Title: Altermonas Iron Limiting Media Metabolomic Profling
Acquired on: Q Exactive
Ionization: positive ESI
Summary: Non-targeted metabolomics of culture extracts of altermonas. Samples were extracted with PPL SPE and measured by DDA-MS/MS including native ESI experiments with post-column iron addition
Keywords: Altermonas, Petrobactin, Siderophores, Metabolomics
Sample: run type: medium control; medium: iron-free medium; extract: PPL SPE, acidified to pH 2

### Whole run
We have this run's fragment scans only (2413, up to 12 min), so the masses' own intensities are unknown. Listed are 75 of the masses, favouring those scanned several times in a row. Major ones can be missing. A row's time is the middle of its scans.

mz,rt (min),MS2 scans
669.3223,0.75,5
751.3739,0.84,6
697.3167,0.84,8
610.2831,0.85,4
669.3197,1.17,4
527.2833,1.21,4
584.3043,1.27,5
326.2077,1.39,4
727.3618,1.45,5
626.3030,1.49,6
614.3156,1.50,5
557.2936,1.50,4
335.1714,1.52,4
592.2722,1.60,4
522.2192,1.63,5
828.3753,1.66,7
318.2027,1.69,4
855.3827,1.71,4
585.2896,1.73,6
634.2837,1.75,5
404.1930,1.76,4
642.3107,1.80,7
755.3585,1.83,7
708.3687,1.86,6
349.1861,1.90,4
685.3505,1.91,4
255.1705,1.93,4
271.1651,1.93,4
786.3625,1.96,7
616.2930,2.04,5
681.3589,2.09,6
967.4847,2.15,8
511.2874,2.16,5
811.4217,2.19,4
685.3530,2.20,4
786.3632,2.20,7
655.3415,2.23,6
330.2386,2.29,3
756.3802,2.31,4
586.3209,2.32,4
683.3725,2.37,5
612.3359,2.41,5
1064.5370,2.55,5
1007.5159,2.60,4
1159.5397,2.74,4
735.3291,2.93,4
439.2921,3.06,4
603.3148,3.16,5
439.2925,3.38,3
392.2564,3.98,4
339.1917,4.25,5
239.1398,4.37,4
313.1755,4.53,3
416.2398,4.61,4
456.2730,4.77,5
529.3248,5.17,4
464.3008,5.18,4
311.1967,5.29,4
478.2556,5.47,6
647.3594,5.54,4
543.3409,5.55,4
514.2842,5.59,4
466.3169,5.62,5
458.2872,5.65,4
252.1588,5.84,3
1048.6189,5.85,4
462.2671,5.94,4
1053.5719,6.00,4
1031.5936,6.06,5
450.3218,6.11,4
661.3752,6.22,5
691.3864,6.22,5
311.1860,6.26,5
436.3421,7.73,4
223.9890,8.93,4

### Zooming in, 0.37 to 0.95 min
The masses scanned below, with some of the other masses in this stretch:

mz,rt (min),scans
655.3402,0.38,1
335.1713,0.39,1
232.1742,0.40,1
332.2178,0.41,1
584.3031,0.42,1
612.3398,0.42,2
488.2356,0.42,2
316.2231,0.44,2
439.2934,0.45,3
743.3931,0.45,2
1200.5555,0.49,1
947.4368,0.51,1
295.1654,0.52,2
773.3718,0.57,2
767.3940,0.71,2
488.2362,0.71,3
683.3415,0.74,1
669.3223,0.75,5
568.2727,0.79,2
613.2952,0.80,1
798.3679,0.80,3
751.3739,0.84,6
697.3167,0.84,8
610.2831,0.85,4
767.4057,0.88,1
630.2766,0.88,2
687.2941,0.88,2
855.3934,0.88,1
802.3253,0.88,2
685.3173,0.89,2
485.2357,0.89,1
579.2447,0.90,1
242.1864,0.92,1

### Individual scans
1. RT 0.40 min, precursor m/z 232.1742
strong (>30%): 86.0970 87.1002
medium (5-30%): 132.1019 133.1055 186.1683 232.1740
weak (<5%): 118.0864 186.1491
[M+H]+ of C11H22N2O3; a weak lead is H-Ile-Val-OH, CCC(C)C(N)C(=O)NC(C(=O)O)C(C)C or something close to it. Class: Carboxylic acids and derivatives. The selected precursor is its M+1 isotope peak.

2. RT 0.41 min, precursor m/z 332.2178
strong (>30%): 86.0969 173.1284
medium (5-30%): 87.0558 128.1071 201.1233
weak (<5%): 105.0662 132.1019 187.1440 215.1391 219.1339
Ion C15H30N3O5+, likely [M+H]+ of C15H29N3O5; structure open. Class: Carboxylic acids and derivatives.
Possible structures for C15H29N3O5 [M+H]+ (probability): Ser-Ile-Ile, CCC(C)C(NC(=O)C(NC(=O)C(N)CO)C(C)CC)C(=O)O (0.16); Ser-Ile-Leu, CCC(C)C(NC(=O)C(N)CO)C(=O)NC(CC(C)C)C(=O)O (0.10); Ser-Leu-Leu, CC(C)CC(NC(=O)C(CC(C)C)NC(=O)C(N)CO)C(=O)O (0.04); Ser-Leu-Ile, CCC(C)C(NC(=O)C(CC(C)C)NC(=O)C(N)CO)C(=O)O (0.04); not listed (0.66)
Peaks: 86.0969 C5H12N+; 87.0558 C3H7N2O+; 128.1071 C7H14NO+; 132.1019 C6H14NO2+; 173.1284 C8H17N2O2+; 201.1233 C9H17N2O3+

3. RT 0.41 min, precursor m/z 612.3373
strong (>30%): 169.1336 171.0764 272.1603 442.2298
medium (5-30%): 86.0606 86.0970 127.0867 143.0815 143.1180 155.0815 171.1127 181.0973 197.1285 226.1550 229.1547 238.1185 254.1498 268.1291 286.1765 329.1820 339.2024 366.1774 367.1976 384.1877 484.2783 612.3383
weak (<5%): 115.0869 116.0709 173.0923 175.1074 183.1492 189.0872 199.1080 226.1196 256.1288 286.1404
Small ions: 171.0764 C7H11N2O3+, 143.0815 C6H11N2O2+, 86.0970 C5H12N+, 86.0606 C4H8NO+. Formula: undetermined. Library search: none.

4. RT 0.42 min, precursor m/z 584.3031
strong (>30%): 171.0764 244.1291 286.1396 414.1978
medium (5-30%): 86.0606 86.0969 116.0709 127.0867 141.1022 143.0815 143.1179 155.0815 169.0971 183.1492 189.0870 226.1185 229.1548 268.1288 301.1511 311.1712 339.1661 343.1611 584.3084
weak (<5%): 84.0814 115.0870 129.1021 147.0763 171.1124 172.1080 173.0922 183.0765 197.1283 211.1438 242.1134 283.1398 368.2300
Ion formula probably C25H42N7O9+.
Peaks: 86.0606 C4H8NO+; 86.0969 C5H12N+; 115.0870 C5H11N2O+; 116.0709 C5H10NO2+; 127.0867 C6H11N2O+; 129.1021 C6H13N2O+; 141.1022 C7H13N2O+; 143.0815 C6H11N2O2+; 143.1179 C7H15N2O+; 155.0815 C7H11N2O2+; 169.0971 C8H13N2O2+; 171.0764 C7H11N2O3+; 171.1124 C8H15N2O2+; 173.0922 C7H13N2O3+; 183.1492 C10H19N2O+; 189.0870 C7H13N2O4+; 226.1185 C10H16N3O3+; 229.1548 C11H21N2O3+; 244.1291 C10H18N3O4+; 268.1288 C12H18N3O4+; 343.1611 C14H23N4O6+; 414.1978 C17H28N5O7+; 584.3084 C25H42N7O9+ (precursor)

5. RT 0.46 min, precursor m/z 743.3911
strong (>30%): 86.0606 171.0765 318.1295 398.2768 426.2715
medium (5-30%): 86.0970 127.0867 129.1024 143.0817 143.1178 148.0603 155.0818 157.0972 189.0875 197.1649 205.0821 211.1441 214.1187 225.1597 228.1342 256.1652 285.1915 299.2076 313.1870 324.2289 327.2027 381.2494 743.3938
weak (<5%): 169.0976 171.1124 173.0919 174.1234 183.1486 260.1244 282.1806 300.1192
Ion formula probably C32H55N8O12+.
Peaks: 86.0606 C4H8NO+; 86.0970 C5H12N+; 127.0867 C6H11N2O+; 129.1024 C6H13N2O+; 143.0817 C6H11N2O2+; 143.1178 C7H15N2O+; 148.0603 C5H10NO4+; 155.0818 C7H11N2O2+; 157.0972 C7H13N2O2+; 171.0765 C7H11N2O3+; 171.1124 C8H15N2O2+; 174.1234 C7H16N3O2+; 197.1649 C11H21N2O+; 205.0821 C7H13N2O5+; 211.1441 C11H19N2O2+; 214.1187 C9H16N3O3+; 225.1597 C12H21N2O2+; 228.1342 C10H18N3O3+; 256.1652 C12H22N3O3+; 285.1915 C13H25N4O3+; 299.2076 C14H27N4O3+; 324.2289 C17H30N3O3+; 743.3938 C32H55N8O12+ (precursor)

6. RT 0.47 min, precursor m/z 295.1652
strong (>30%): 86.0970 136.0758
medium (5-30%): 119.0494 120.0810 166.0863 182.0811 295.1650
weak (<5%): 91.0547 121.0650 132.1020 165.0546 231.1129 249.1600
Likely Ile-Tyr, CCC(C)C(N)C(=O)NC(Cc1ccc(O)cc1)C(=O)O or a close isomer (C15H22N2O4, [M+H]+). Class: Carboxylic acids and derivatives.
Peaks: 86.0970 C5H12N+; 91.0547 C7H7+; 119.0494 C8H7O+; 120.0810 C8H10N+; 136.0758 C8H10NO+; 166.0863 C9H12NO2+; 182.0811 C9H12NO3+; 295.1650 C15H23N2O4+ (precursor)

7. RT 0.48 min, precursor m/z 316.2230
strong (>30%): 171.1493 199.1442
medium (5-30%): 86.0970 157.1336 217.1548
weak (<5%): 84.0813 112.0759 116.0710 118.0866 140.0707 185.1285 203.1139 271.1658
[M+H]+ of C15H29N3O4; a weak lead is CC(C)C(N)C(=O)NC(C(=O)NC(C(=O)O)C(C)C)C(C)C or something close to it.
Possible structures for C15H29N3O4 [M+H]+ (probability): CC(C)C(N)C(=O)NC(C(=O)NC(C(=O)O)C(C)C)C(C)C (0.41); not listed (0.59)
Peaks: 86.0970 C5H12N+; 157.1336 C8H17N2O+; 171.1493 C9H19N2O+; 199.1442 C10H19N2O2+; 217.1548 C10H21N2O3+

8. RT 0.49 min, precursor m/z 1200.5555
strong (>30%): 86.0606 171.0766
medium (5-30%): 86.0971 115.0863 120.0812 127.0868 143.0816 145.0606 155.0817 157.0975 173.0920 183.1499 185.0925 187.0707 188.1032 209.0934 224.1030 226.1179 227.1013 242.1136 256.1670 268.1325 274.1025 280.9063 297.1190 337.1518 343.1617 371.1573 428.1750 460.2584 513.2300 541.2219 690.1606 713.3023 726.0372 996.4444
Small ions: 173.0920 C7H13N2O3+, 171.0766 C7H11N2O3+, 145.0606 C5H9N2O3+, 143.0816 C6H11N2O2+, 127.0868 C6H11N2O+, 120.0812 C8H10N+, 115.0863 C5H11N2O+, 86.0971 C5H12N+, 86.0606 C4H8NO+. Formula: undetermined. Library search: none.

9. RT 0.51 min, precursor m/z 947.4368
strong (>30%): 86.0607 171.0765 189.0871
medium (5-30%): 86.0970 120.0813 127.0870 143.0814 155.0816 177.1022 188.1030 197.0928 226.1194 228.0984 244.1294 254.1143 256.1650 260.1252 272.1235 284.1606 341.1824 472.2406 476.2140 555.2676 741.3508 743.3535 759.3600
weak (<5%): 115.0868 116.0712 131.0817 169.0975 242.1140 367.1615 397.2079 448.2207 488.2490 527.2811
Small ions: 171.0765 C7H11N2O3+, 143.0814 C6H11N2O2+, 127.0870 C6H11N2O+, 120.0813 C8H10N+, 86.0970 C5H12N+, 86.0607 C4H8NO+. Formula: undetermined. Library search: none.

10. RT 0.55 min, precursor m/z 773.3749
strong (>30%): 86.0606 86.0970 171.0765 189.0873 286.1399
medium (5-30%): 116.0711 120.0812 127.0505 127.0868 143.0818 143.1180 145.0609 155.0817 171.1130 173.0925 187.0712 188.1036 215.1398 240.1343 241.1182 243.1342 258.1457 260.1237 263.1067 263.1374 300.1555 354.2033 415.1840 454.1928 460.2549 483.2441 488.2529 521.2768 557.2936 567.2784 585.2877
Small ions: 171.0765 C7H11N2O3+, 145.0609 C5H9N2O3+, 127.0868 C6H11N2O+, 120.0812 C8H10N+, 116.0711 C5H10NO2+, 86.0970 C5H12N+, 86.0606 C4H8NO+. Formula: undetermined. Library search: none.

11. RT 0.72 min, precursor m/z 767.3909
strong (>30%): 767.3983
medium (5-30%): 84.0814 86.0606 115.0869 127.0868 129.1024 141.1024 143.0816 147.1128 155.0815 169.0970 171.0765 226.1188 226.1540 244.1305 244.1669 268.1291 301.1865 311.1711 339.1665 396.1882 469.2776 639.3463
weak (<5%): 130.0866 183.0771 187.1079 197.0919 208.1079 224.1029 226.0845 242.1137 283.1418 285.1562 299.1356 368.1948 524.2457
Small ions: 171.0765 C7H11N2O3+, 147.1128 C6H15N2O2+, 143.0816 C6H11N2O2+, 130.0866 C6H12NO2+, 115.0869 C5H11N2O+, 86.0606 C4H8NO+, 84.0814 C5H10N+. Formula: undetermined. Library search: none.

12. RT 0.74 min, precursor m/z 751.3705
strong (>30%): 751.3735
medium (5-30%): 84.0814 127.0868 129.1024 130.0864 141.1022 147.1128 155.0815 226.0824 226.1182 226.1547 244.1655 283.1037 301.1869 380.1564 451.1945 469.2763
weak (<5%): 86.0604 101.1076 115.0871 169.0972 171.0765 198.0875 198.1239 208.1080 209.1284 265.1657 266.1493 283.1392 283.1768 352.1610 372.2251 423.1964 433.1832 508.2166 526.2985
Ion C32H51N10O11+, likely [M+H]+ of C32H50N10O11; structure open.
Peaks: 84.0814 C5H10N+; 86.0604 C4H8NO+; 101.1076 C5H13N2+; 115.0871 C5H11N2O+; 127.0868 C6H11N2O+; 129.1024 C6H13N2O+; 130.0864 C6H12NO2+; 141.1022 C7H13N2O+; 147.1128 C6H15N2O2+; 155.0815 C7H11N2O2+; 169.0972 C8H13N2O2+; 171.0765 C7H11N2O3+; 198.0875 C8H12N3O3+; 198.1239 C9H16N3O2+; 208.1080 C10H14N3O2+; 209.1284 C11H17N2O2+; 226.1182 C10H16N3O3+; 226.1547 C11H20N3O2+; 244.1655 C11H22N3O3+; 266.1493 C13H20N3O3+; 751.3735 C32H51N10O11+ (precursor)

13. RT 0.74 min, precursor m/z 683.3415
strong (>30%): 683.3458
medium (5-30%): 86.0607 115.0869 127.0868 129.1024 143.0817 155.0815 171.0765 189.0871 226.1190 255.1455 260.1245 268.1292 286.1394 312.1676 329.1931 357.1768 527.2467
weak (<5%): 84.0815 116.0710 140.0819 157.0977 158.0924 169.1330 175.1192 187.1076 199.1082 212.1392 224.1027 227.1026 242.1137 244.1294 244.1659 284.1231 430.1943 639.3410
Small ions: 171.0765 C7H11N2O3+, 158.0924 C6H12N3O2+, 143.0817 C6H11N2O2+, 116.0710 C5H10NO2+, 115.0869 C5H11N2O+, 86.0607 C4H8NO+, 84.0815 C5H10N+. Formula: undetermined. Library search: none.

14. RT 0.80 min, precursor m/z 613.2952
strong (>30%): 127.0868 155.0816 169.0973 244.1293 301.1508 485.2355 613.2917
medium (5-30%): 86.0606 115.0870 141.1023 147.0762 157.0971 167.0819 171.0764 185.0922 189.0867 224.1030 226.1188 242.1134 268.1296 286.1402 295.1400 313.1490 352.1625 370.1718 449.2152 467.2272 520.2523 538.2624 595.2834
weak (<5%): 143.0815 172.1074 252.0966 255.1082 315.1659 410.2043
Ion C25H41N8O10+, likely [M+H]+ of C25H40N8O10; structure open. A better scan would help confirm this.
Peaks: 86.0606 C4H8NO+; 115.0870 C5H11N2O+; 127.0868 C6H11N2O+; 141.1023 C7H13N2O+; 143.0815 C6H11N2O2+; 147.0762 C5H11N2O3+; 155.0816 C7H11N2O2+; 157.0971 C7H13N2O2+; 167.0819 C8H11N2O2+; 169.0973 C8H13N2O2+; 171.0764 C7H11N2O3+; 172.1074 C7H14N3O2+; 185.0922 C8H13N2O3+; 189.0867 C7H13N2O4+; 224.1030 C10H14N3O3+; 226.1188 C10H16N3O3+; 242.1134 C10H16N3O4+; 520.2523 C23H34N7O7+; 538.2624 C23H36N7O8+; 595.2834 C25H39N8O9+; 613.2917 C25H41N8O10+ (precursor)

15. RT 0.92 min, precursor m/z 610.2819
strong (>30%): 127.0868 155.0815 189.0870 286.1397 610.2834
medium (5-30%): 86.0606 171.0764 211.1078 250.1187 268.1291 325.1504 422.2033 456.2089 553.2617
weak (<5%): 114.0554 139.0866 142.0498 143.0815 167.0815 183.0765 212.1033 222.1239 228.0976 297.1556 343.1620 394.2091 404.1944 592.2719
[M+H]+ of C26H39N7O10; a weak lead is NCC(=O)N1CCCC1C(=O)N1CC(O)CC1C(=O)NCC(=O)N1CCCC1C(=O)N1CC(O)CC1C(=O)NCC(=O)O or something close to it.
Peaks: 86.0606 C4H8NO+; 127.0868 C6H11N2O+; 143.0815 C6H11N2O2+; 155.0815 C7H11N2O2+; 171.0764 C7H11N2O3+; 189.0870 C7H13N2O4+; 211.1078 C10H15N2O3+; 228.0976 C9H14N3O4+; 250.1187 C12H16N3O3+; 268.1291 C12H18N3O4+; 456.2089 C19H30N5O8+; 553.2617 C24H37N6O9+; 592.2719 C26H38N7O9+; 610.2834 C26H40N7O10+ (precursor)

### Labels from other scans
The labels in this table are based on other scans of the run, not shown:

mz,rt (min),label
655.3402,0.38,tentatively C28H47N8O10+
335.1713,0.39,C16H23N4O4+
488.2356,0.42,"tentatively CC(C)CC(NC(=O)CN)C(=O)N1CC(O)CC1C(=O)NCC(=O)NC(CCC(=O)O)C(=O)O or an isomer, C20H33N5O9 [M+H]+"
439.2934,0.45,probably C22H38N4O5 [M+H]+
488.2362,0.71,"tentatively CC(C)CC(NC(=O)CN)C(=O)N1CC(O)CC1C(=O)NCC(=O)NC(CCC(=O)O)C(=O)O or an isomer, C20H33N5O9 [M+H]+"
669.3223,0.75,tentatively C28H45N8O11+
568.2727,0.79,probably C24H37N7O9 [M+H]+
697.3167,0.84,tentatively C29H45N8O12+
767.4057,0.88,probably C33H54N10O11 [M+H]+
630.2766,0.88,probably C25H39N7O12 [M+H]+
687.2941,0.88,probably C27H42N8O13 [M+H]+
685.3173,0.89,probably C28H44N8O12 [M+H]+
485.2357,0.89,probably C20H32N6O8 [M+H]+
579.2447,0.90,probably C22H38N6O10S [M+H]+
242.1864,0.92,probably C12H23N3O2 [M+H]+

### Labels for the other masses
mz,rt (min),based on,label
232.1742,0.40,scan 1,perhaps an isotope peak of C11H23N2O3+
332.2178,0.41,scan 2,probably C15H29N3O5 [M+H]+
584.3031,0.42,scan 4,tentatively C25H42N7O9+
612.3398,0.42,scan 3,unlabelled
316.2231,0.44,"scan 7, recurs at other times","tentatively CC(C)C(N)C(=O)NC(C(=O)NC(C(=O)O)C(C)C)C(C)C or an isomer, C15H29N3O4 [M+H]+ (perhaps background, or a peak's tail)"
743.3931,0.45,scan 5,tentatively C32H55N8O12+
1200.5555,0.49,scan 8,unlabelled
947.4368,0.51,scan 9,unlabelled
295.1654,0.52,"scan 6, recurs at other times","likely Ile-Tyr or an isomer, C15H22N2O4 [M+H]+ (perhaps background, or a peak's tail)"
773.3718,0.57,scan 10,unlabelled
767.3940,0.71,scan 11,unlabelled
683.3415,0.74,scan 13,unlabelled
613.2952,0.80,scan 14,probably C25H40N8O10 [M+H]+
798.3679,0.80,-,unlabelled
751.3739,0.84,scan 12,probably C32H50N10O11 [M+H]+
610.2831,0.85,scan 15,"tentatively NCC(=O)N1CCCC1C(=O)N1CC(O)CC1C(=O)NCC(=O)N1CCCC1C(=O)N1CC(O)CC1C(=O)NCC(=O)O or an isomer, C26H39N7O10 [M+H]+"
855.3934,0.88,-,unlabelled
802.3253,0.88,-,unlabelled